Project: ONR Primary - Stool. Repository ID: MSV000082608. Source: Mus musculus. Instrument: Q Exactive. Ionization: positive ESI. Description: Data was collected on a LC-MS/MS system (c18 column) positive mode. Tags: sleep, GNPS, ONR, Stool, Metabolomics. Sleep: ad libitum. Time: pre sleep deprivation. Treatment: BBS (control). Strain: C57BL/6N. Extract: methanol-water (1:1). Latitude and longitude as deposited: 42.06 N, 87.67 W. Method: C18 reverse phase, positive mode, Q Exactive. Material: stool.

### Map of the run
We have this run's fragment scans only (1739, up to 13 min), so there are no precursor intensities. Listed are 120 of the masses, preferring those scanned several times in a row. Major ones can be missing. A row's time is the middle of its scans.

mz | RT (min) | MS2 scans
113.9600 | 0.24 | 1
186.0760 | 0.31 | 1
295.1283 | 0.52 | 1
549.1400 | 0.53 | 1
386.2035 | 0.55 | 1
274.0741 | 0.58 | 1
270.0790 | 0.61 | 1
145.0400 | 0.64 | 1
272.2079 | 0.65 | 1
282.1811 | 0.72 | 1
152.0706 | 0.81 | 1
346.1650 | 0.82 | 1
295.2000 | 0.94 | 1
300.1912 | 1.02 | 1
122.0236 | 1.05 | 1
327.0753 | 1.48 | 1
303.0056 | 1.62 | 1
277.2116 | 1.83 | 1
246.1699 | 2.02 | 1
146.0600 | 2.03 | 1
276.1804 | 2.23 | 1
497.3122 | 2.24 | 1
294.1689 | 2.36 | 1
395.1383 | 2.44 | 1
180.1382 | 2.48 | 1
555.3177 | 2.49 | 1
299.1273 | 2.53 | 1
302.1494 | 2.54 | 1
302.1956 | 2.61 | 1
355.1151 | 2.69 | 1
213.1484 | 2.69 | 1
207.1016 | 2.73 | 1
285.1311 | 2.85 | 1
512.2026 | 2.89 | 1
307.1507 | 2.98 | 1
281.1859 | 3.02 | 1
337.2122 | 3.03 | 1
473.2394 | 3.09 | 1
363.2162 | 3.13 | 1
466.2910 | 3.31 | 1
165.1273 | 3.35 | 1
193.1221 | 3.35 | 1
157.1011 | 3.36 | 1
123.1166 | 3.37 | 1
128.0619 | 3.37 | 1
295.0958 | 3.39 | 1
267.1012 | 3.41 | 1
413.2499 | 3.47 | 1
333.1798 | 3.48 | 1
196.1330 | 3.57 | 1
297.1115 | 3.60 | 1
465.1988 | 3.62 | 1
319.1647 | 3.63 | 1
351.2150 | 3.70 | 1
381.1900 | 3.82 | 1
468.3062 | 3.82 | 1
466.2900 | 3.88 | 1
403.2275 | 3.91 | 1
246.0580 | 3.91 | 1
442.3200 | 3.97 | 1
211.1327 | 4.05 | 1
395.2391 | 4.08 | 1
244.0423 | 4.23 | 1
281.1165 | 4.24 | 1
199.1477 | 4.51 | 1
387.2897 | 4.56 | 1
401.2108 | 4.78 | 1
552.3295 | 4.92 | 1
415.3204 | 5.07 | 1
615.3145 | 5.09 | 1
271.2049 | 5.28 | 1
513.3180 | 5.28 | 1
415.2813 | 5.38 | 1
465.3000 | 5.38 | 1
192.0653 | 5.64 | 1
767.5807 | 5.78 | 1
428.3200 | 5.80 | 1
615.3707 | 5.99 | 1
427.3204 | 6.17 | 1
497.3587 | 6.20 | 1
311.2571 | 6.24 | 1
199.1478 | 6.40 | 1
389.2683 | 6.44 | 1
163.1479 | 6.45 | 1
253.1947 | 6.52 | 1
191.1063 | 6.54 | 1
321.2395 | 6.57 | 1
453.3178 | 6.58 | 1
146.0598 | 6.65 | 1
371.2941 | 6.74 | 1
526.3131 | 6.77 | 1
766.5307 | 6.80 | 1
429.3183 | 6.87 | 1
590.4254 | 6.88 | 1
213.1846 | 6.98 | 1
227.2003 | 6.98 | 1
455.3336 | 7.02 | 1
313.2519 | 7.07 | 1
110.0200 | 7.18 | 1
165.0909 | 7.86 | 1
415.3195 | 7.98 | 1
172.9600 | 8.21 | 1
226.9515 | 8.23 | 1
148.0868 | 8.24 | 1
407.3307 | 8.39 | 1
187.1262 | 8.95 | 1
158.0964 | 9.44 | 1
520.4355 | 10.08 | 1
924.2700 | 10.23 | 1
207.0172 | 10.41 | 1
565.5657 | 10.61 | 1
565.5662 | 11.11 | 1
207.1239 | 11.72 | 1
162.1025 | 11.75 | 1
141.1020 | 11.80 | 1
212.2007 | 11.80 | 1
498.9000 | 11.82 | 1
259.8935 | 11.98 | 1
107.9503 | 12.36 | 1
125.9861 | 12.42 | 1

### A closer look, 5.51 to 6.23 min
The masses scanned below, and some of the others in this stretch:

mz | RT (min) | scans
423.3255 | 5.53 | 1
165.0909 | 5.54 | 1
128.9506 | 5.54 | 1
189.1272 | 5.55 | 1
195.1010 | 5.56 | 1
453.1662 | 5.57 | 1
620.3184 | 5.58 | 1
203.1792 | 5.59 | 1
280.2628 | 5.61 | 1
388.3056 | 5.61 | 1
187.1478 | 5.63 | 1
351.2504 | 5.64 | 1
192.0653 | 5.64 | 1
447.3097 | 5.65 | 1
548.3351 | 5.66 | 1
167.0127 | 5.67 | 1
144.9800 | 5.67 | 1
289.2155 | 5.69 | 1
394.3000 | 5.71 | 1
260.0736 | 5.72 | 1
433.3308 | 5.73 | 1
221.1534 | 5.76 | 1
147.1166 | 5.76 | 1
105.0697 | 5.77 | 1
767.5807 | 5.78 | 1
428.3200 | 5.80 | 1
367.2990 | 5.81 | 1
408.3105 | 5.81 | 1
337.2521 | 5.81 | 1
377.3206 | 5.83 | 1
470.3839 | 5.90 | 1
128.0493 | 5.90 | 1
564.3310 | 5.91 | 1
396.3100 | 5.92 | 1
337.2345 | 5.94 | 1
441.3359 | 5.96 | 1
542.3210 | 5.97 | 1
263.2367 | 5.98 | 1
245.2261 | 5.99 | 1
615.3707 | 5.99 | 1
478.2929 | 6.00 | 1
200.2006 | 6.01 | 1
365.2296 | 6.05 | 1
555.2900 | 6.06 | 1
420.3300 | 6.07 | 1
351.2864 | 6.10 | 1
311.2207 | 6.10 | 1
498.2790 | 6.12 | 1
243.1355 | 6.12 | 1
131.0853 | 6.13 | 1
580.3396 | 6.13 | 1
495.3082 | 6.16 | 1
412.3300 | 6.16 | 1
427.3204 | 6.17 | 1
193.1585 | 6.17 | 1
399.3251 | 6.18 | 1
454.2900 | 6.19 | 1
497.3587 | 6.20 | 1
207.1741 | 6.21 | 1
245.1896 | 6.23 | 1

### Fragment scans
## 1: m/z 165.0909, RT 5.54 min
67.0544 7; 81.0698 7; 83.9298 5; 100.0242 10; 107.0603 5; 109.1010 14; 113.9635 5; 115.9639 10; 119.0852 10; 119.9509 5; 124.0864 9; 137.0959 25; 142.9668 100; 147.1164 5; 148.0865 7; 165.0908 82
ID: Ion formula C10H13O2+; adduct and structure open.

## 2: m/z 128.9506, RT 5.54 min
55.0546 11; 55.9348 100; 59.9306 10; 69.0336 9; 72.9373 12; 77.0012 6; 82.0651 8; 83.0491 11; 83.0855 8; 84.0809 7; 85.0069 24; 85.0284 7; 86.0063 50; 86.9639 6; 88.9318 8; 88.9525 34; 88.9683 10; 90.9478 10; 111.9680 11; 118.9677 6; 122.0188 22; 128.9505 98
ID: Likely inorganic or metal-containing ion. Confidence 0.80.

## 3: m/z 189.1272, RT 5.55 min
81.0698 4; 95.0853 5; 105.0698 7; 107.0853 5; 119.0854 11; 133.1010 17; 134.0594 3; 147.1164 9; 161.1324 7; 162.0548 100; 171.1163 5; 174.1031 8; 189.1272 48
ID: Ion formula C13H17O+; adduct and structure open. Some main peaks are unassigned, so the spectrum may be mixed.

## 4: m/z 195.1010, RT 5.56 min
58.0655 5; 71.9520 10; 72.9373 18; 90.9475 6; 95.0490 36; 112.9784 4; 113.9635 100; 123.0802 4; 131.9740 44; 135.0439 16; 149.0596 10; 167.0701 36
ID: C11H15O3+; most likely C11H14O3 as [M+H]+. No structure assigned. Some main peaks are unassigned, so the spectrum may be mixed.

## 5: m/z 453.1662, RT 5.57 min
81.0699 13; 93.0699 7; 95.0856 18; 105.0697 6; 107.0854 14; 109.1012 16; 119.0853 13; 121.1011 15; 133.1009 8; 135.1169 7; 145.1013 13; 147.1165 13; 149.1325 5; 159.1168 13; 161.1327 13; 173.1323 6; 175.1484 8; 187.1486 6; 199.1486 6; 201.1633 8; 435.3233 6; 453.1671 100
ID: Tentative composition C24H30KO6+. This scan alone may not settle the call. Confidence 0.81.
Fragment ions: 81.0699 C6H9+ | 93.0699 C7H9+ | 95.0856 C7H11+ | 105.0697 C8H9+ | 107.0854 C8H11+ | 109.1012 C8H13+ | 119.0853 C9H11+ | 121.1011 C9H13+ | 133.1009 C10H13+ | 135.1169 C10H15+ | 145.1013 C11H13+ | 147.1165 C11H15+ | 149.1325 C11H17+ | 159.1168 C12H15+ | 161.1327 C12H17+ | 173.1323 C13H17+ | 175.1484 C13H19+ | 187.1486 C14H19+ | 199.1486 C15H19+ | 201.1633 C15H21+ | 453.1671 C24H30KO6+ (precursor)

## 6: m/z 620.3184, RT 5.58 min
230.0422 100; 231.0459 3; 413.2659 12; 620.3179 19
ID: Tentative composition C29H51NO11P+. This ion alone may not settle the call. Confidence 0.79.
Fragment ions: 230.0422 C5H13NO7P+ | 413.2659 C19H42O7P+ | 620.3179 C29H51NO11P+ (precursor)

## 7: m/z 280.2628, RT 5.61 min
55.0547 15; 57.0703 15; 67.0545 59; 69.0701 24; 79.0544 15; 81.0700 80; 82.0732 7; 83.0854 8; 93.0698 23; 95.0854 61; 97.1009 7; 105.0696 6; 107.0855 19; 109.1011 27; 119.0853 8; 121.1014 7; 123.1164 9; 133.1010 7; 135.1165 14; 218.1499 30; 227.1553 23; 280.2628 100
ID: Tentative composition C18H34NO+. Confidence 0.74.
Fragment ions: 55.0547 C4H7+ | 57.0703 C4H9+ | 67.0545 C5H7+ | 69.0701 C5H9+ | 79.0544 C6H7+ | 81.0700 C6H9+ (loss of C12H25NO) | 83.0854 C6H11+ (loss of C12H23NO) | 93.0698 C7H9+ (loss of C11H25NO) | 95.0854 C7H11+ (loss of C11H23NO) | 97.1009 C7H13+ (loss of C11H21NO) | 105.0696 C8H9+ | 107.0855 C8H11+ (loss of C10H23NO) | 109.1011 C8H13+ (loss of C10H21NO) | 119.0853 C9H11+ | 121.1014 C9H13+ (loss of C9H21NO) | 123.1164 C9H15+ (loss of C9H19NO) | 133.1010 C10H13+ | 135.1165 C10H15+ (loss of C8H19NO) | 280.2628 C18H34NO+ (precursor)

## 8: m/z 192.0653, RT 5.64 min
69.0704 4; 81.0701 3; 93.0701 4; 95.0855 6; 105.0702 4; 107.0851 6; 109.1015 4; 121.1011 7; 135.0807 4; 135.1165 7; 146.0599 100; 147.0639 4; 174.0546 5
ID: C10H10NO3+; most likely C10H9NO3 as [M+H]+. No structure assigned. Confidence 0.92.
Fragment ions: 146.0599 C9H8NO+ (loss of CH2O2) | 174.0546 C10H8NO2+ (loss of H2O)

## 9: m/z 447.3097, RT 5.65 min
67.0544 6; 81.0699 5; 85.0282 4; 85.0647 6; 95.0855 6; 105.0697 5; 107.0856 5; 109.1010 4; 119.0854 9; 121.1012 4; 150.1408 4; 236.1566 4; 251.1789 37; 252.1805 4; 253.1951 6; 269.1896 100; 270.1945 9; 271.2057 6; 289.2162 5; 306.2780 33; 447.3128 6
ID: Tentative composition C27H43O5+. Confidence 0.66.
Fragment ions: 67.0544 C5H7+ | 81.0699 C6H9+ | 85.0647 C5H9O+ | 95.0855 C7H11+ | 105.0697 C8H9+ | 107.0856 C8H11+ | 119.0854 C9H11+ | 253.1951 C19H25+ (loss of C8H18O5) | 269.1896 C19H25O+ (loss of C8H18O4) | 271.2057 C19H27O+ (loss of C8H16O4) | 289.2162 C19H29O2+ (loss of C8H14O3) | 447.3128 C27H43O5+ (precursor)

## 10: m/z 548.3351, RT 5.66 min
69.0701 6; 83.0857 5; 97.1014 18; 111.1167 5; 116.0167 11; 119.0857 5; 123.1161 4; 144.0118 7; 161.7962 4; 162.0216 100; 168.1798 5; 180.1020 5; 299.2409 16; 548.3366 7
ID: By mass alone: 111.1167 C8H15+, 97.1014 C7H13+, 83.0857 C6H11+, 69.0701 C5H9+.

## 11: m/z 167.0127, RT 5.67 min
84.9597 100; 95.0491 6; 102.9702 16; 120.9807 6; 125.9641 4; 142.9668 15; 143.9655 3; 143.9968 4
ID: Likely inorganic or metal-containing ion. Confidence 0.80.

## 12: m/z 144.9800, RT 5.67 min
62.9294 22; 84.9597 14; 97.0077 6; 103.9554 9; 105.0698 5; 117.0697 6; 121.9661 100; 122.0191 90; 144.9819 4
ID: Likely inorganic or metal-containing ion. Confidence 0.80.

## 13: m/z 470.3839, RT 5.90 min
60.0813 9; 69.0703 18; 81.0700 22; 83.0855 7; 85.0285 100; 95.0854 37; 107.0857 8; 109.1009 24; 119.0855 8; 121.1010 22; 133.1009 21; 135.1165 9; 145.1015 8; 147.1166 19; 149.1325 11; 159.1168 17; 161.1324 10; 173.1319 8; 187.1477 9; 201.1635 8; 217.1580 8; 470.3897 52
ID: [M+H]+ of CAR 20:1;O, C27H51NO5 (rule-based lipid annotation).
Fragment ions: 60.0813 C3H10N+ | 69.0703 C5H9+ | 81.0700 C6H9+ | 83.0855 C6H11+ | 85.0285 C4H5O2+ | 95.0854 C7H11+ | 107.0857 C8H11+ | 109.1009 C8H13+ | 119.0855 C9H11+ | 121.1010 C9H13+ | 133.1009 C10H13+ | 135.1165 C10H15+ | 145.1015 C11H13+ | 147.1166 C11H15+ | 149.1325 C11H17+ | 159.1168 C12H15+ | 161.1324 C12H17+ | 173.1319 C13H17+ | 187.1477 C14H19+ | 201.1635 C15H21+ | 217.1580 C15H21O+

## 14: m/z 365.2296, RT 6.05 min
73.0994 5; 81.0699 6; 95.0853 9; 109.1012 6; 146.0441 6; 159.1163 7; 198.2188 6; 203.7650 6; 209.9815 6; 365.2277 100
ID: Tentative composition C19H34NaO5+. This scan alone may not settle the call.

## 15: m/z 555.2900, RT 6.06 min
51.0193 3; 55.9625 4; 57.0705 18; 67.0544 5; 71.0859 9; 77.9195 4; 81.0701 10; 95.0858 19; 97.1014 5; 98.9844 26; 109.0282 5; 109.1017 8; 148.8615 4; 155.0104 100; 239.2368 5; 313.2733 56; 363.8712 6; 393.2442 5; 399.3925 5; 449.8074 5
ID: Probably LPI 16:0, C25H49O12P, as [M+H-H2O]+. Confidence 0.81.
Fragment ions: 57.0705 C4H9+ | 67.0544 C5H7+ | 71.0859 C5H11+ | 81.0701 C6H9+ | 95.0858 C7H11+ | 97.1014 C7H13+ | 98.9844 H4O4P+ | 109.0282 C6H5O2+ | 109.1017 C8H13+ | 155.0104 C3H8O5P+ | 239.2368 C16H31O+ | 313.2733 C19H37O3+

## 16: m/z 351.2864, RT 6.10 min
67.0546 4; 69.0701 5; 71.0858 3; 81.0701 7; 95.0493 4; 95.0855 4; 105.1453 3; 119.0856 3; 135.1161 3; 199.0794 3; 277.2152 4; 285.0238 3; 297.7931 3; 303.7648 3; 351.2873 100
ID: Tentative composition C20H40NaO3+. This scan alone may not settle the call. Confidence 0.69.
Fragment ions: 67.0546 C5H7+ | 69.0701 C5H9+ | 71.0858 C5H11+ | 81.0701 C6H9+ | 95.0493 C6H7O+ | 95.0855 C7H11+ | 119.0856 C9H11+ | 135.1161 C10H15+ | 351.2873 C20H40NaO3+ (precursor)
Candidates for C20H40O3 [M+Na]+, with the chance of each: Glycol stearate, CCCCCCCCCCCCCCCCCC(=O)OCCO (0.14) | methyl 19-hydroxynonadecanoate, COC(=O)CCCCCCCCCCCCCCCCCCO (0.05) | something else (0.81)

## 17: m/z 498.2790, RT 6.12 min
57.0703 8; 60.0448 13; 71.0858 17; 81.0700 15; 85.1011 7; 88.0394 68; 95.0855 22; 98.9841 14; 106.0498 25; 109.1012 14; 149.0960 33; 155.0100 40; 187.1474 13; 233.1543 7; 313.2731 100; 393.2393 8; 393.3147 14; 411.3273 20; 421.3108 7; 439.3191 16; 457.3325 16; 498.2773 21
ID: By mass alone: 149.0960 C10H13O+, 109.1012 C8H13+, 106.0498 C3H8NO3+, 95.0855 C7H11+, 88.0394 C3H6NO2+, 85.1011 C6H13+, 81.0700 C6H9+, 71.0858 C5H11+, 60.0448 C2H6NO+, 57.0703 C4H9+.

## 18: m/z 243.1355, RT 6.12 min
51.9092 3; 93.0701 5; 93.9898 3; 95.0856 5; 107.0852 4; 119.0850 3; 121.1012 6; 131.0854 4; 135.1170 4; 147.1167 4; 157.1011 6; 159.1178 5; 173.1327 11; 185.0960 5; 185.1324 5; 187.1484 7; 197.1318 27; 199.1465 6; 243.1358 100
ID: Tentative composition C14H20NaO2+. Confidence 0.66.
Fragment ions: 93.0701 C7H9+ (loss of C7H11NaO2) | 95.0856 C7H11+ (loss of C7H9NaO2) | 107.0852 C8H11+ (loss of C6H9NaO2) | 119.0850 C9H11+ (loss of C5H9NaO2) | 121.1012 C9H13+ (loss of C5H7NaO2) | 131.0854 C10H11+ (loss of C4H9NaO2) | 135.1170 C10H15+ (loss of C4H5NaO2) | 147.1167 C11H15+ (loss of C3H5NaO2) | 157.1011 C12H13+ | 173.1327 C13H17+ (loss of CH3NaO2) | 185.1324 C14H17+ | 243.1358 C14H20NaO2+ (precursor)

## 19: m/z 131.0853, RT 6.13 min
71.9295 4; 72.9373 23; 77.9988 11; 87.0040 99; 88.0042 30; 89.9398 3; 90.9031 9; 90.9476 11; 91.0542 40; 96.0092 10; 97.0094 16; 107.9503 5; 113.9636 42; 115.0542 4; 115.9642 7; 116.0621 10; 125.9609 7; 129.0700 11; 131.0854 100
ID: Tentative composition C10H11+. Some main peaks are unassigned, so the spectrum may be mixed.

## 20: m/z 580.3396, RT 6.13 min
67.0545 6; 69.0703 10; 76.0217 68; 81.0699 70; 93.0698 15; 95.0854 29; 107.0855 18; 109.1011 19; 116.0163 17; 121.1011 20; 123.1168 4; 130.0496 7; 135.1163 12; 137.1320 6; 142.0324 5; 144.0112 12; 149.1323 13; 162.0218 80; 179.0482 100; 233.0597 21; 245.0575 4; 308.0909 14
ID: C30H50N3O6S+; most likely C30H49N3O6S as [M+H]+. No structure assigned. Confidence 0.89.
Fragment ions: 67.0545 C5H7+ | 69.0703 C5H9+ | 76.0217 C2H6NS+ | 81.0699 C6H9+ | 93.0698 C7H9+ | 95.0854 C7H11+ | 107.0855 C8H11+ | 109.1011 C8H13+ | 116.0163 C4H6NOS+ | 121.1011 C9H13+ | 123.1168 C9H15+ | 130.0496 C5H8NO3+ | 135.1163 C10H15+ | 137.1320 C10H17+ | 142.0324 C6H8NOS+ | 144.0112 C5H6NO2S+ | 149.1323 C11H17+ | 162.0218 C5H8NO3S+
Candidates for C30H49N3O6S [M+H]+, with the chance of each: CC(C)=CCCC(C)=CCCC(C)=CCCC(C)=CCSCC(NC(=O)CCC(N)C(=O)O)C(=O)NCC(=O)O (0.47) | CC(C)=CCCC(C)=CCCC(C)=CCCC(C)=CCNC(CCC(=O)NC(CS)C(=O)NCC(=O)O)C(=O)O (0.14) | something else (0.39)

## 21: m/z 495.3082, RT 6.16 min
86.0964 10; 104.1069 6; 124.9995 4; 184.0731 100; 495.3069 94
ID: By mass alone: 104.1069 C5H14NO+, 86.0964 C5H12N+.

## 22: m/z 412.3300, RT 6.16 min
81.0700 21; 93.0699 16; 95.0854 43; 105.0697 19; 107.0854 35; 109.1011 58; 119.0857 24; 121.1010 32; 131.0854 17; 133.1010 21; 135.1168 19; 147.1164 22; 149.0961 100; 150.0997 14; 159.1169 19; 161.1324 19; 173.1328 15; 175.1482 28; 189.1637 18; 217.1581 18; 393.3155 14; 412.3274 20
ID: By mass alone: 173.1328 C13H17+, 161.1324 C12H17+, 159.1169 C12H15+, 149.0961 C10H13O+, 147.1164 C11H15+, 135.1168 C10H15+, 133.1010 C10H13+, 131.0854 C10H11+, 121.1010 C9H13+, 119.0857 C9H11+, 109.1011 C8H13+, 107.0854 C8H11+, 105.0697 C8H9+, 95.0854 C7H11+, 93.0699 C7H9+, 81.0700 C6H9+.

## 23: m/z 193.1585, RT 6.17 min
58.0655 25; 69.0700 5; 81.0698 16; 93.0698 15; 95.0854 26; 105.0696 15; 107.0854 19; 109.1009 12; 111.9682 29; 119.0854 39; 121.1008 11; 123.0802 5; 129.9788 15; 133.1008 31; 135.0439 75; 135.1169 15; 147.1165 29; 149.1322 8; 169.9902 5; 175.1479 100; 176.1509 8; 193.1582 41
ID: C13H21O+; most likely C13H20O as [M+H]+. No structure assigned. Confidence 0.79.
Fragment ions: 69.0700 C5H9+ (loss of C8H12O) | 81.0698 C6H9+ (loss of C7H12O) | 93.0698 C7H9+ (loss of C6H12O) | 95.0854 C7H11+ (loss of C6H10O) | 105.0696 C8H9+ (loss of C5H12O) | 107.0854 C8H11+ (loss of C5H10O) | 109.1009 C8H13+ (loss of C5H8O) | 119.0854 C9H11+ (loss of C4H10O) | 121.1008 C9H13+ (loss of C4H8O) | 123.0802 C8H11O+ (loss of C5H10) | 133.1008 C10H13+ (loss of C3H8O) | 135.1169 C10H15+ (loss of C3H6O) | 147.1165 C11H15+ (loss of C2H6O) | 149.1322 C11H17+ (loss of C2H4O) | 175.1479 C13H19+ (loss of H2O) | 193.1582 C13H21O+ (precursor)

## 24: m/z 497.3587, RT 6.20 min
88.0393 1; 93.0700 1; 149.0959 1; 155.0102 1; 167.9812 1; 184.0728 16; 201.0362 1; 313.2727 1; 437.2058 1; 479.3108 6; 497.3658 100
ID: By mass alone: 149.0959 C10H13O+, 93.0700 C7H9+, 88.0393 C3H6NO2+.

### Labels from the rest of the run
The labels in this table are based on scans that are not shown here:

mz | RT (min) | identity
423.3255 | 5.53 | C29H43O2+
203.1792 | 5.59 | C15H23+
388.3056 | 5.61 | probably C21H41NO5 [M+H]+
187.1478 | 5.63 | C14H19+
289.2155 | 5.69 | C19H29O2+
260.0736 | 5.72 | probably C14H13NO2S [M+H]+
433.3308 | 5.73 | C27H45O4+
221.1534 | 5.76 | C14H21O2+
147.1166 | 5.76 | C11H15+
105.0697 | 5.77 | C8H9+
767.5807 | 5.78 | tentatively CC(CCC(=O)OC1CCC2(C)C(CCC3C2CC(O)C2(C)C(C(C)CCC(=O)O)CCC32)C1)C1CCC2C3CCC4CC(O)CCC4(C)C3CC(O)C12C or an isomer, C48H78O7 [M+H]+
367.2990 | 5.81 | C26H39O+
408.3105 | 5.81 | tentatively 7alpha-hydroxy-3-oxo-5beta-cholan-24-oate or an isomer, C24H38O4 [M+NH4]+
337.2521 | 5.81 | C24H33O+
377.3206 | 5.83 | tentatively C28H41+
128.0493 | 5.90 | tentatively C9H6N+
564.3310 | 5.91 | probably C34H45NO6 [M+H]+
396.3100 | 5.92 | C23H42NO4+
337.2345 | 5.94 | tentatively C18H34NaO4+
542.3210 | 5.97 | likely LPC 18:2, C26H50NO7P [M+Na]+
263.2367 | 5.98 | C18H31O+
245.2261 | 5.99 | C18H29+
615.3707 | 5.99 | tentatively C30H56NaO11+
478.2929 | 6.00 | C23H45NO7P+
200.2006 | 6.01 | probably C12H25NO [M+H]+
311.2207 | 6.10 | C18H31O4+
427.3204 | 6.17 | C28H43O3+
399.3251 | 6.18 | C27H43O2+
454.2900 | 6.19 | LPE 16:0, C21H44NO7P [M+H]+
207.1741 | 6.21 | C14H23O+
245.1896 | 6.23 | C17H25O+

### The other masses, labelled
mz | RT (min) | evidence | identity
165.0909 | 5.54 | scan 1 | probably C10H13O2+
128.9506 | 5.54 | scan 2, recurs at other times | probably an inorganic or metal-containing ion (perhaps background, or a peak's tail)
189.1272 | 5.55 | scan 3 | probably C13H17O+ (the spectrum may be mixed)
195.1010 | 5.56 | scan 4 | probably C11H14O3 [M+H]+ (the spectrum may be mixed)
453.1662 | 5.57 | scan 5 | tentatively C24H30KO6+
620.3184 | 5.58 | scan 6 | tentatively C29H51NO11P+
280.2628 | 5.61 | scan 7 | tentatively C18H34NO+
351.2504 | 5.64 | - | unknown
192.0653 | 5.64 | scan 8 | probably C10H9NO3 [M+H]+
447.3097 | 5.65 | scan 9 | tentatively C27H43O5+
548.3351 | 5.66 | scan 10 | unknown
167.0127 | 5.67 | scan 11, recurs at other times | probably an inorganic or metal-containing ion (perhaps background, or a peak's tail)
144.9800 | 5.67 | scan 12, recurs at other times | probably an inorganic or metal-containing ion (perhaps background, or a peak's tail)
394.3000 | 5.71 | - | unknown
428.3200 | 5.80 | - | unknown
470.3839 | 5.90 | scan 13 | CAR 20:1;O, C27H51NO5 [M+H]+
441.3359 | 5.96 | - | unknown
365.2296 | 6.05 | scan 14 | tentatively C19H34NaO5+
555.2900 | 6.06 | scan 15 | likely LPI 16:0, C25H49O12P [M+H-H2O]+
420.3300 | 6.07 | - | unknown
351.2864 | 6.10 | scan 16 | tentatively C20H40NaO3+
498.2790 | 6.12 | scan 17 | unknown
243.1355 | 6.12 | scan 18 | tentatively C14H20NaO2+
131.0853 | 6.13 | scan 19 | tentatively C10H11+ (the spectrum may be mixed)
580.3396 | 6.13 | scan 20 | probably C30H49N3O6S [M+H]+
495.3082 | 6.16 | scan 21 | unknown
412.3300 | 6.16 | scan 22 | unknown
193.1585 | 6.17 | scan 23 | probably C13H20O [M+H]+
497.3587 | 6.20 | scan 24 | unknown